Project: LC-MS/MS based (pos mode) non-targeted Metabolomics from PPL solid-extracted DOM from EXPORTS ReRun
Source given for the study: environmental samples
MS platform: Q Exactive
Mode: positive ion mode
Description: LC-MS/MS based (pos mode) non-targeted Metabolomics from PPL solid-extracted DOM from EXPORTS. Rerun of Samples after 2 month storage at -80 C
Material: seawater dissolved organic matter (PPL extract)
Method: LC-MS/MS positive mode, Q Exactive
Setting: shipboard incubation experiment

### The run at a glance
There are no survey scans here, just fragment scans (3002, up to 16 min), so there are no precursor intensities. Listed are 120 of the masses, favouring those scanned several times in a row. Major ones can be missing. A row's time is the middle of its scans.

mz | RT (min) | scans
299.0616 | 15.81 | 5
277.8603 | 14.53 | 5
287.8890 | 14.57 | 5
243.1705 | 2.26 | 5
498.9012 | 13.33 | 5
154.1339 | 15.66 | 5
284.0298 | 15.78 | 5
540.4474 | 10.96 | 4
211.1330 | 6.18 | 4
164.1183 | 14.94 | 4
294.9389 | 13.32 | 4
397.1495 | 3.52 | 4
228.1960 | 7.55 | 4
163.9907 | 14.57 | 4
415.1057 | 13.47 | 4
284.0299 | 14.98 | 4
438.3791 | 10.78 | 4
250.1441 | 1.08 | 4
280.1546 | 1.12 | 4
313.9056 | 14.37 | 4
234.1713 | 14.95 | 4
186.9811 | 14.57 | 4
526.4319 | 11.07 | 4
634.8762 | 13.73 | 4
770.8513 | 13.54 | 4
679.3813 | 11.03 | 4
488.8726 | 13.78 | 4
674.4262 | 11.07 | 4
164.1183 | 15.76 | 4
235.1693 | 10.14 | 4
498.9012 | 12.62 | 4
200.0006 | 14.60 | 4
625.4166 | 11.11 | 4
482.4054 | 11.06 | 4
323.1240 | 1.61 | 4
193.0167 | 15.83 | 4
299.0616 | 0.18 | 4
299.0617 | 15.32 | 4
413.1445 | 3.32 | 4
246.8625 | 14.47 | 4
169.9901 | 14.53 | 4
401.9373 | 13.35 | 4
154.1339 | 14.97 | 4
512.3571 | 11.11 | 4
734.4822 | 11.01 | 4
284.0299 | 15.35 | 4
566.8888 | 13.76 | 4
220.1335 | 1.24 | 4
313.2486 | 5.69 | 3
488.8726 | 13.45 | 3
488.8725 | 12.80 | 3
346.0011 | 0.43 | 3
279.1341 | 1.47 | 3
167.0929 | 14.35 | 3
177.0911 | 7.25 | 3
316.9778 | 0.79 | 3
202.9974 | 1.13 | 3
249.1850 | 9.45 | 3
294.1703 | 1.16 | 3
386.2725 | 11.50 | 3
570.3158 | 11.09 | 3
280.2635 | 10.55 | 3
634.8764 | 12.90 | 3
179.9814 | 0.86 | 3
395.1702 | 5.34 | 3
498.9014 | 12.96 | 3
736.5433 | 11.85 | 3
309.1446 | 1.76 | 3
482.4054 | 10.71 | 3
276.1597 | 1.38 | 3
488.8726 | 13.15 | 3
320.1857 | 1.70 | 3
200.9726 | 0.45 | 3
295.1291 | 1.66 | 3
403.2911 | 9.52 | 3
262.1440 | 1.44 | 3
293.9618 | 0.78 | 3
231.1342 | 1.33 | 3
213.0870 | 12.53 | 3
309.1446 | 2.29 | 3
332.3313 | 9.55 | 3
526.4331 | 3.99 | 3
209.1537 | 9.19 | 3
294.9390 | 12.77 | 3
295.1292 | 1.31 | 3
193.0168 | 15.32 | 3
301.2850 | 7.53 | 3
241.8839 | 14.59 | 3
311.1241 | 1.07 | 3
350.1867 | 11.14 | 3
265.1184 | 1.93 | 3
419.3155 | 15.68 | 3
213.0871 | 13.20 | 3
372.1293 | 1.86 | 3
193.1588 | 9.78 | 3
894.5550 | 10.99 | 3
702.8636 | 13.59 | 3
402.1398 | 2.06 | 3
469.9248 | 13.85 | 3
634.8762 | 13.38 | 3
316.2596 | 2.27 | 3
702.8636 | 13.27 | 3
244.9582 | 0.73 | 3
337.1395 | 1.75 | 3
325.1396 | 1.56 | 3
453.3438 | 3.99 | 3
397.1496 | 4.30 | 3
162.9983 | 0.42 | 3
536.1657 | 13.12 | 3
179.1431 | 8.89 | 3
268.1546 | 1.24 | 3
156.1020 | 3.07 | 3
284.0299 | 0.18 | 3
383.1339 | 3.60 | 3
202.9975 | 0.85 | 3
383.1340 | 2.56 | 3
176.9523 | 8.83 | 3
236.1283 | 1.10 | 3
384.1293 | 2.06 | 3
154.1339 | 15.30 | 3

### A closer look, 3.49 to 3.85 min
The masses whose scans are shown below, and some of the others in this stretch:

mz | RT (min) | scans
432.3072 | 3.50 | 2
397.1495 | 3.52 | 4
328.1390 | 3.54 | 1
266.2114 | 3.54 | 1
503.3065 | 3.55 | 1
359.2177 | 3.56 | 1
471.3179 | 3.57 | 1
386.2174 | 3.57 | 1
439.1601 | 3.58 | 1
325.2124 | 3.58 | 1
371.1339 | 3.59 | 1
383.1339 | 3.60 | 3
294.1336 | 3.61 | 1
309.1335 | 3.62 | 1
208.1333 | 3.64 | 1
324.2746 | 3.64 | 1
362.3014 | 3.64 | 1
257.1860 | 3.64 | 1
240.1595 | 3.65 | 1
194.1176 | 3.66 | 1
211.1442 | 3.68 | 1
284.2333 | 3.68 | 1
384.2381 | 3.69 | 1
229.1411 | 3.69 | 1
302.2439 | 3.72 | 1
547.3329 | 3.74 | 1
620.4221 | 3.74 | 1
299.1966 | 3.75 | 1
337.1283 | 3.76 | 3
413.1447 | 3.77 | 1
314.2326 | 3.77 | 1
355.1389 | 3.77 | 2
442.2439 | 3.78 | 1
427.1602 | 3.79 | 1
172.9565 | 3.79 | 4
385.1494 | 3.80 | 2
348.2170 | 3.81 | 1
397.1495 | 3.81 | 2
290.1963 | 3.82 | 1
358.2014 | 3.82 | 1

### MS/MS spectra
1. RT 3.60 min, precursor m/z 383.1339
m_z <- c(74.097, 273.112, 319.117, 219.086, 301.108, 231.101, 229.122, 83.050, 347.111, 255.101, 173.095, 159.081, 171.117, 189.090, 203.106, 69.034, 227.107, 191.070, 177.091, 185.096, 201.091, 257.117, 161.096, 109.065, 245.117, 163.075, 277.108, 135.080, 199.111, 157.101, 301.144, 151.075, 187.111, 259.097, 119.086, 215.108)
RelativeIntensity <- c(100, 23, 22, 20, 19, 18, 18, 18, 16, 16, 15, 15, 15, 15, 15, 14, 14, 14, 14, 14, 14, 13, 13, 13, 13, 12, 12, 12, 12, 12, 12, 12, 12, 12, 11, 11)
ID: C18H23O9+; most likely C18H22O9 as [M+H]+. No structure assigned. (p = 0.93).
Assigned peaks:
  69.034 C4H5O+
  83.050 C5H7O+
  109.065 C7H9O+
  119.086 C9H11+
  135.080 C9H11O+
  151.075 C9H11O2+
  157.101 C12H13+
  159.081 C11H11O+
  161.096 C11H13O+
  163.075 C10H11O2+
  171.117 C13H15+
  177.091 C11H13O2+
  185.096 C13H13O+ (loss of C5H10O8)
  191.070 C11H11O3+ (loss of C7H12O6)
  201.091 C13H13O2+ (loss of C5H10O7)
  215.108 C14H15O2+ (loss of C4H8O7)
  219.086 C9H15O6+ (loss of C9H8O3)
  227.107 C15H15O2+ (loss of C3H8O7)
  259.097 C15H15O4+ (loss of C3H8O5)
  277.108 C15H17O5+ (loss of C3H6O4)
  301.108 C17H17O5+

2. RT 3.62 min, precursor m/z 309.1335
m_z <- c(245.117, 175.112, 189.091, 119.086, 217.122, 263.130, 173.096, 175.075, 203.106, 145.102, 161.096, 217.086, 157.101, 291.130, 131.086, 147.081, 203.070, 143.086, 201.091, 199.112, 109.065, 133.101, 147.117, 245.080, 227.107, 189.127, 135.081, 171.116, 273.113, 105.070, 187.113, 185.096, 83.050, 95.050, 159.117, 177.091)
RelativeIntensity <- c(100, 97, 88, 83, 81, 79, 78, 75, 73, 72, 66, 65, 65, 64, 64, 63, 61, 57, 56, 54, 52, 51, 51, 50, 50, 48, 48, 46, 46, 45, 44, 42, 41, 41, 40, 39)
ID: C16H21O6+; most likely C16H20O6 as [M+H]+. No structure assigned. (p = 0.92).
Assigned peaks:
  83.050 C5H7O+
  95.050 C6H7O+
  105.070 C8H9+
  109.065 C7H9O+
  119.086 C9H11+ (loss of C7H10O6)
  131.086 C10H11+ (loss of C6H10O6)
  133.101 C10H13+ (loss of C6H8O6)
  135.081 C9H11O+ (loss of C7H10O5)
  143.086 C11H11+ (loss of C5H10O6)
  145.102 C11H13+ (loss of C5H8O6)
  147.081 C10H11O+ (loss of C6H10O5)
  147.117 C11H15+ (loss of C5H6O6)
  157.101 C12H13+ (loss of C4H8O6)
  159.117 C12H15+ (loss of C4H6O6)
  161.096 C11H13O+ (loss of C5H8O5)
  171.116 C13H15+ (loss of C3H6O6)
  173.096 C12H13O+ (loss of C4H8O5)
  175.075 C11H11O2+ (loss of C5H10O4)
  175.112 C12H15O+ (loss of C4H6O5)
  177.091 C11H13O2+ (loss of C5H8O4)
  185.096 C13H13O+ (loss of C3H8O5)
  187.113 C13H15O+ (loss of C3H6O5)
  189.091 C12H13O2+ (loss of C4H8O4)
  189.127 C13H17O+ (loss of C3H4O5)
  199.112 C14H15O+ (loss of C2H6O5)
  201.091 C13H13O2+ (loss of C3H8O4)
  203.070 C12H11O3+ (loss of C4H10O3)
  217.086 C13H13O3+ (loss of C3H8O3)
  227.107 C15H15O2+
  273.113 C16H17O4+ (loss of 2 H2O)
Structure candidates for C16H20O6 [M+H]+, most likely first:
  Cornexistin, CC=C1CC2=C(C(=O)OC2=O)C(CCC)C(O)C(=O)CC1O 0.13
  other 0.87

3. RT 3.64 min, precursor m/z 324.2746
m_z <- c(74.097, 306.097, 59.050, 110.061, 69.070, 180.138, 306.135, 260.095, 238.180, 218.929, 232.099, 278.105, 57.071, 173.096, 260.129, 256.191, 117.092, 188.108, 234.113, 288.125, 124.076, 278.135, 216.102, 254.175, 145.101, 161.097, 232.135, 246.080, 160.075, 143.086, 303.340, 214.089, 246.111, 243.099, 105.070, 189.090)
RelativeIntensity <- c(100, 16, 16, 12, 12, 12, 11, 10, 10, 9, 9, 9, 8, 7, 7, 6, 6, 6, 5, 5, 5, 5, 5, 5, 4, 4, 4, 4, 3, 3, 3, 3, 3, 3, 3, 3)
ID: Ion formula probably C16H38NO5+. (p = 0.57).
Assigned peaks:
  57.071 C4H9+
  59.050 C3H7O+
  69.070 C5H9+
  117.092 C6H13O2+
  145.101 C11H13+

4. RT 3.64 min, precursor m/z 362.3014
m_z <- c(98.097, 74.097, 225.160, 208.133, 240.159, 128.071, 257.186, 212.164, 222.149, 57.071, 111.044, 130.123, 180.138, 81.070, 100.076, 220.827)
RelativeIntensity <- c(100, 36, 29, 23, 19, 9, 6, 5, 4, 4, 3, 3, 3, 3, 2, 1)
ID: Small ions: 128.071 C6H10NO2+, 98.097 C6H12N+, 74.097 C4H12N+. Formula candidates: C18H40N3O4+ 0.39.

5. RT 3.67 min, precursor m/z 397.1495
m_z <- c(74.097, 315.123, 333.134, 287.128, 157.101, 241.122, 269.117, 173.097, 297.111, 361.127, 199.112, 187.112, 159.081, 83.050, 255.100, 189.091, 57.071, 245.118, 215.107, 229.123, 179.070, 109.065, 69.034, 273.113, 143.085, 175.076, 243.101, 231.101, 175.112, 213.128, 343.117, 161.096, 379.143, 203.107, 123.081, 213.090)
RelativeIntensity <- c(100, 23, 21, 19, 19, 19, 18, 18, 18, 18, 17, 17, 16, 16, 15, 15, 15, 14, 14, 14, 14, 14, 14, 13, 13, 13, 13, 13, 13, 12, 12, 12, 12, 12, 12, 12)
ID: C19H25O9+; most likely C19H24O9 as [M+H]+. No structure assigned. (p = 0.89).
Assigned peaks:
  57.071 C4H9+
  69.034 C4H5O+
  83.050 C5H7O+
  109.065 C7H9O+
  123.081 C8H11O+
  143.085 C11H11+
  157.101 C12H13+
  159.081 C11H11O+
  161.096 C11H13O+
  173.097 C12H13O+
  175.076 C11H11O2+
  175.112 C12H15O+
  179.070 C10H11O3+
  187.112 C13H15O+
  189.091 C12H13O2+
  199.112 C14H15O+ (loss of C5H10O8)
  203.107 C13H15O2+ (loss of C6H10O7)
  213.128 C15H17O+ (loss of C4H8O8)
  215.107 C14H15O2+ (loss of C5H10O7)
  229.123 C15H17O2+ (loss of C4H8O7)
  245.118 C15H17O3+ (loss of C4H8O6)
  269.117 C17H17O3+
  273.113 C16H17O4+ (loss of C3H8O5)
  287.128 C17H19O4+ (loss of C2H6O5)
  315.123 C18H19O5+
  333.134 C18H21O6+ (loss of CH2O2 + H2O)

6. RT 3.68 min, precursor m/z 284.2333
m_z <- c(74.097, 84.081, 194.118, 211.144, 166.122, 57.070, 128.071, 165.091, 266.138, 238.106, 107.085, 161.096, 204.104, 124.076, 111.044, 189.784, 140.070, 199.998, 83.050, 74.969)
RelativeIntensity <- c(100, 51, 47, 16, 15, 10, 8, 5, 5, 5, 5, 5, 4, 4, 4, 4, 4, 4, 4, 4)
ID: Small ions: 128.071 C6H10NO2+, 84.081 C5H10N+, 74.097 C4H12N+, 57.070 C4H9+. Formula candidates: C15H30N3O2+ 0.24.

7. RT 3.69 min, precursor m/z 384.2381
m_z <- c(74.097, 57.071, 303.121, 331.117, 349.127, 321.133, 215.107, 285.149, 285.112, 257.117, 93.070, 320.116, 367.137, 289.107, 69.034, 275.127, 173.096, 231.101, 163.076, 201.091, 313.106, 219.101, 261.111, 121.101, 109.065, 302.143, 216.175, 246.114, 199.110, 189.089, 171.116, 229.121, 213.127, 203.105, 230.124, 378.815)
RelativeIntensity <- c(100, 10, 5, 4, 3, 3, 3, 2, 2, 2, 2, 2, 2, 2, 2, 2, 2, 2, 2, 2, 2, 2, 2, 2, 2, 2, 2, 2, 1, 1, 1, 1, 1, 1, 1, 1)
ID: Ion formula probably C20H34NO6+. (p = 0.51).
Assigned peaks:
  57.071 C4H9+
  74.097 C4H12N+

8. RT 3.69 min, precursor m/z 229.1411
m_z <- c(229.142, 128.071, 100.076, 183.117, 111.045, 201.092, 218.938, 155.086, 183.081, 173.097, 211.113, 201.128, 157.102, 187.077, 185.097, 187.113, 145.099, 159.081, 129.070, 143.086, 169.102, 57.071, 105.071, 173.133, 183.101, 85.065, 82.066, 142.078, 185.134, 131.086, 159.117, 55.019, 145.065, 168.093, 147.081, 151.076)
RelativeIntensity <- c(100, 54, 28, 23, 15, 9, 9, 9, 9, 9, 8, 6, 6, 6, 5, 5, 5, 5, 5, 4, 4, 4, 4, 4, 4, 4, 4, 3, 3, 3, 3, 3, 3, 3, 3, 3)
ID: Unknown.

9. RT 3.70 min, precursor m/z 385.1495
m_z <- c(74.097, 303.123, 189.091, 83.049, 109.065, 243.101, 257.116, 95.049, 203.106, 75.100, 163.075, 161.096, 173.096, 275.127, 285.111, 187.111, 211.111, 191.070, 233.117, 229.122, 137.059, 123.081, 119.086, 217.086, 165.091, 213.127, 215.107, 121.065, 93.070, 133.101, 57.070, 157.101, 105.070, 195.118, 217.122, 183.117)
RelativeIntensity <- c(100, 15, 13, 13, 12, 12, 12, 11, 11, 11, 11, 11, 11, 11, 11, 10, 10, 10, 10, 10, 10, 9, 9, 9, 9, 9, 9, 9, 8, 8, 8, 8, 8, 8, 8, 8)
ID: Ion formula probably C18H25O9+.

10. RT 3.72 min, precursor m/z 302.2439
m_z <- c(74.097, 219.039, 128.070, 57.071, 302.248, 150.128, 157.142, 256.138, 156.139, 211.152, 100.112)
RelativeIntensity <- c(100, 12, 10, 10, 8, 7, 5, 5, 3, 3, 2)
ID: Small ions: 150.128 C10H16N+, 74.097 C4H12N+. Formula candidates: C15H32N3O3+ 0.29.

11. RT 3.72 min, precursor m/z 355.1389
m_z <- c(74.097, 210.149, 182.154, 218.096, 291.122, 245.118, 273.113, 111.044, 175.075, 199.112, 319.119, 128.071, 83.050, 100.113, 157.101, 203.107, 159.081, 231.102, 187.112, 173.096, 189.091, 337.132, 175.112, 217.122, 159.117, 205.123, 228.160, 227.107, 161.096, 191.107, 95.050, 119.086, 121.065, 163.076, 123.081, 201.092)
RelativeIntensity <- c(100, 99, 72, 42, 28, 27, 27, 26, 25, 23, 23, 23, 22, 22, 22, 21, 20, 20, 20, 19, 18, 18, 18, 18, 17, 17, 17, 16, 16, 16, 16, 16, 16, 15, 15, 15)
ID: Composition C17H23O8+; not identified further. Another ion of the same compound would help confirm this. (p = 0.97).
Assigned peaks:
  83.050 C5H7O+
  95.050 C6H7O+
  111.044 C6H7O2+
  119.086 C9H11+
  121.065 C8H9O+
  123.081 C8H11O+
  157.101 C12H13+ (loss of C5H10O8)
  159.081 C11H11O+ (loss of C6H12O7)
  159.117 C12H15+ (loss of C5H8O8)
  161.096 C11H13O+ (loss of C6H10O7)
  163.076 C10H11O2+ (loss of C7H12O6)
  173.096 C12H13O+ (loss of C5H10O7)
  175.075 C11H11O2+ (loss of C6H12O6)
  175.112 C12H15O+ (loss of C5H8O7)
  187.112 C13H15O+ (loss of C4H8O7)
  189.091 C12H13O2+ (loss of C5H10O6)
  191.107 C12H15O2+ (loss of C5H8O6)
  199.112 C14H15O+ (loss of C3H8O7)
  201.092 C13H13O2+ (loss of C4H10O6)
  203.107 C13H15O2+ (loss of C4H8O6)
  205.123 C13H17O2+ (loss of C4H6O6)
  227.107 C15H15O2+
  231.102 C14H15O3+ (loss of C3H8O5)
  245.118 C15H17O3+ (loss of C2H6O5)
  273.113 C16H17O4+
  319.119 C17H19O6+ (loss of 2 H2O)

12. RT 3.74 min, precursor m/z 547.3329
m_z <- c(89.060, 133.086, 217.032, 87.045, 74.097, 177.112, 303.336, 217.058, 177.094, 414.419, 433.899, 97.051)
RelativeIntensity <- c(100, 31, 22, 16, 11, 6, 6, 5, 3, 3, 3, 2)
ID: Likely dodecaethylene glycol, OCCOCCOCCOCCOCCOCCOCCOCCOCCOCCOCCOCCO (C24H50O13, [M+H]+). (p = 0.81).
Assigned peaks:
  87.045 C4H7O2+
  89.060 C4H9O2+ (*CCOCCO)
  133.086 C6H13O3+ (*CCOCCOCCO)
  177.112 C8H17O4+ (*CCOCCOCCOCCO)
Structure candidates for C24H50O13 [M+H]+, most likely first:
  dodecaethylene glycol, OCCOCCOCCOCCOCCOCCOCCOCCOCCOCCOCCOCCO 0.81
  other 0.19

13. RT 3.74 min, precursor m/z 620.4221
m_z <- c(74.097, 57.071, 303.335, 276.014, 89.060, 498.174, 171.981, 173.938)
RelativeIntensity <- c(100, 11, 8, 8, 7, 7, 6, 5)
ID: Small ions: 89.060 C4H9O2+, 74.097 C4H12N+.

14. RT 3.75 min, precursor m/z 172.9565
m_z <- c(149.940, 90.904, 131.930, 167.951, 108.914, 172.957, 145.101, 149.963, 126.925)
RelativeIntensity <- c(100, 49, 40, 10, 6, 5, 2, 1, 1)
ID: Reads as inorganic or metal-containing ion. (p = 0.80)

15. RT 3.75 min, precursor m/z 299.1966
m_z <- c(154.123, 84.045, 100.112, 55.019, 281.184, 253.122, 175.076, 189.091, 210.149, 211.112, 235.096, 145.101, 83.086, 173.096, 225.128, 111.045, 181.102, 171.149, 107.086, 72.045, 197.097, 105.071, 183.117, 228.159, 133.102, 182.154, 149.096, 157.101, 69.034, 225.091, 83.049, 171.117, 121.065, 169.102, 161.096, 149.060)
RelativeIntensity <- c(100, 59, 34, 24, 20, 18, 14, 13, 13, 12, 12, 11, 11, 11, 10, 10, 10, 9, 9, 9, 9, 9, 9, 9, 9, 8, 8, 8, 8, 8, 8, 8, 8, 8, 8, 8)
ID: C15H27N2O4+; most likely C15H26N2O4 as [M+H]+. No structure assigned. (p = 0.84).
Assigned peaks:
  55.019 C3H3O+
  69.034 C4H5O+
  72.045 C3H6NO+
  83.049 C5H7O+
  83.086 C6H11+
  84.045 C4H6NO+
  100.112 C6H14N+ (loss of C9H13NO4)
  105.071 C8H9+ (loss of C7H18N2O4)
  107.086 C8H11+ (loss of C7H16N2O4)
  111.045 C6H7O2+ (loss of C9H20N2O2)
  121.065 C8H9O+ (loss of C7H18N2O3)
  133.102 C10H13+ (loss of C5H14N2O4)
  145.101 C11H13+
  149.060 C9H9O2+
  149.096 C10H13O+ (loss of C5H14N2O3)
  154.123 C9H16NO+ (loss of C6H11NO3)
  157.101 C12H13+
  161.096 C11H13O+
  169.102 C13H13+
  171.117 C13H15+
  171.149 C9H19N2O+ (loss of C6H8O3)
  173.096 C12H13O+
  181.102 C14H13+
  182.154 C11H20NO+ (loss of C4H7NO3)
  183.117 C14H15+
  189.091 C12H13O2+
  210.149 C12H20NO2+ (loss of C3H7NO2)
  228.159 C12H22NO3+ (loss of C3H5NO)

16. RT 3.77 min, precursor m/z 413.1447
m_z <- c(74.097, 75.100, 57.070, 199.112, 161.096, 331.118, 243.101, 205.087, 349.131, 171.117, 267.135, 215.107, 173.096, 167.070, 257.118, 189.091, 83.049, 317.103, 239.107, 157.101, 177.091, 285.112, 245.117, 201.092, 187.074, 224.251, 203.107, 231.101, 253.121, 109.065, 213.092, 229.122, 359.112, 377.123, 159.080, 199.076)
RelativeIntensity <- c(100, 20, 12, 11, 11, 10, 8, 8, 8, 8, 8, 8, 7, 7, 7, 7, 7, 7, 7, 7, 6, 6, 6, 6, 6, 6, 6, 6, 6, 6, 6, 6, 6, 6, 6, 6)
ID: Composition C19H25O10+; not identified further. This scan alone may not settle the call. Some main peaks are unassigned, so the spectrum may be mixed.

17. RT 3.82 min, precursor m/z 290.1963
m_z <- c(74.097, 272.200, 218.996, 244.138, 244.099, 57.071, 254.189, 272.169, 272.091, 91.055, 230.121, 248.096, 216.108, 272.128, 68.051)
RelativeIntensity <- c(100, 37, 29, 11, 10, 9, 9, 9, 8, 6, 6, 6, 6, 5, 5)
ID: C14H28NO5+; most likely C14H27NO5 as [M+H]+. No structure assigned. This scan alone may not settle the call. (p = 0.76).
Assigned peaks:
  57.071 C4H9+
  74.097 C4H12N+
  91.055 C7H7+

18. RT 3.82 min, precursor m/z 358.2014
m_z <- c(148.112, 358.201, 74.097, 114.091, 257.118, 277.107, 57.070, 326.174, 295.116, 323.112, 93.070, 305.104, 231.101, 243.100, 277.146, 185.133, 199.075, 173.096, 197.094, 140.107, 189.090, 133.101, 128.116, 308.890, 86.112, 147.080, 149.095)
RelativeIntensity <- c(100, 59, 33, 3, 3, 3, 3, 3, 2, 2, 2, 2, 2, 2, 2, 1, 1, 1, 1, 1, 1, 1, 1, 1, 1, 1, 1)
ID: Ion formula probably C21H28NO4+. (p = 0.87).
Assigned peaks:
  74.097 C4H12N+
  148.112 C10H14N+
  358.201 C21H28NO4+ (precursor)

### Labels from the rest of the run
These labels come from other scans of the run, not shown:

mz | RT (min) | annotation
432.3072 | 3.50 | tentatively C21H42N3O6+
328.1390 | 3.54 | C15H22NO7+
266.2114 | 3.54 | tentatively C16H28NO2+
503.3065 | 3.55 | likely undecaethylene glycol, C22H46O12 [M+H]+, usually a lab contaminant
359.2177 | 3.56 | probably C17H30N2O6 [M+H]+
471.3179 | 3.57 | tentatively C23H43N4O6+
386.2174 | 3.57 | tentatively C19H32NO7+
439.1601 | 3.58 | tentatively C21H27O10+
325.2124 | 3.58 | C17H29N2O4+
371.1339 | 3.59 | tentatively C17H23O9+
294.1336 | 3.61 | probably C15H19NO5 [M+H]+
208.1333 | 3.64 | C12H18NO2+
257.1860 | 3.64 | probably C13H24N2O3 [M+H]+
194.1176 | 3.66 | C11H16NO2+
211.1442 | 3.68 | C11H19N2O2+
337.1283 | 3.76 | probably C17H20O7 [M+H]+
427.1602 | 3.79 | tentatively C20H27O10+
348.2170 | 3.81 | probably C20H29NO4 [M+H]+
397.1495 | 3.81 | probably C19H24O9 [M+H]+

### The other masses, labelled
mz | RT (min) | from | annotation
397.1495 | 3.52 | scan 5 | probably C19H24O9 [M+H]+
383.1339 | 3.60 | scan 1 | probably C18H22O9 [M+H]+
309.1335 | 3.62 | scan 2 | probably C16H20O6 [M+H]+
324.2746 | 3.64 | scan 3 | tentatively C16H38NO5+
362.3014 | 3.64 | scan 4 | unassigned
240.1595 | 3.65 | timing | probably [M+H-NH3]+ of the molecule that gives 257.1860 (C13H24N2O3)
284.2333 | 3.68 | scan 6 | unassigned
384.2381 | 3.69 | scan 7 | tentatively C20H34NO6+
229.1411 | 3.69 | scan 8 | unassigned
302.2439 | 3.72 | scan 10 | unassigned
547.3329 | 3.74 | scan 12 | likely dodecaethylene glycol, C24H50O13 [M+H]+, usually a lab contaminant
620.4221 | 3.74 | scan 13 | unassigned
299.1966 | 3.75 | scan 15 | probably C15H26N2O4 [M+H]+
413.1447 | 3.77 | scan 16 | probably C19H25O10+ (the spectrum may be mixed)
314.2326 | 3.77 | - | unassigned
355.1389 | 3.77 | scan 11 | probably C17H23O8+
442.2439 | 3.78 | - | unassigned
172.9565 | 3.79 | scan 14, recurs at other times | probably an inorganic or metal-containing ion (perhaps background, or a peak's tail)
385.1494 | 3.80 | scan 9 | tentatively C18H25O9+
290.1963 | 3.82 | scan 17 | probably C14H27NO5 [M+H]+
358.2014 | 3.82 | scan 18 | tentatively C21H28NO4+

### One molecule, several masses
- At 3.64 min, 2 masses probably come from one molecule, C13H24N2O3: 257.1860 [M+H]+ and 240.1595 [M+H-NH3]+.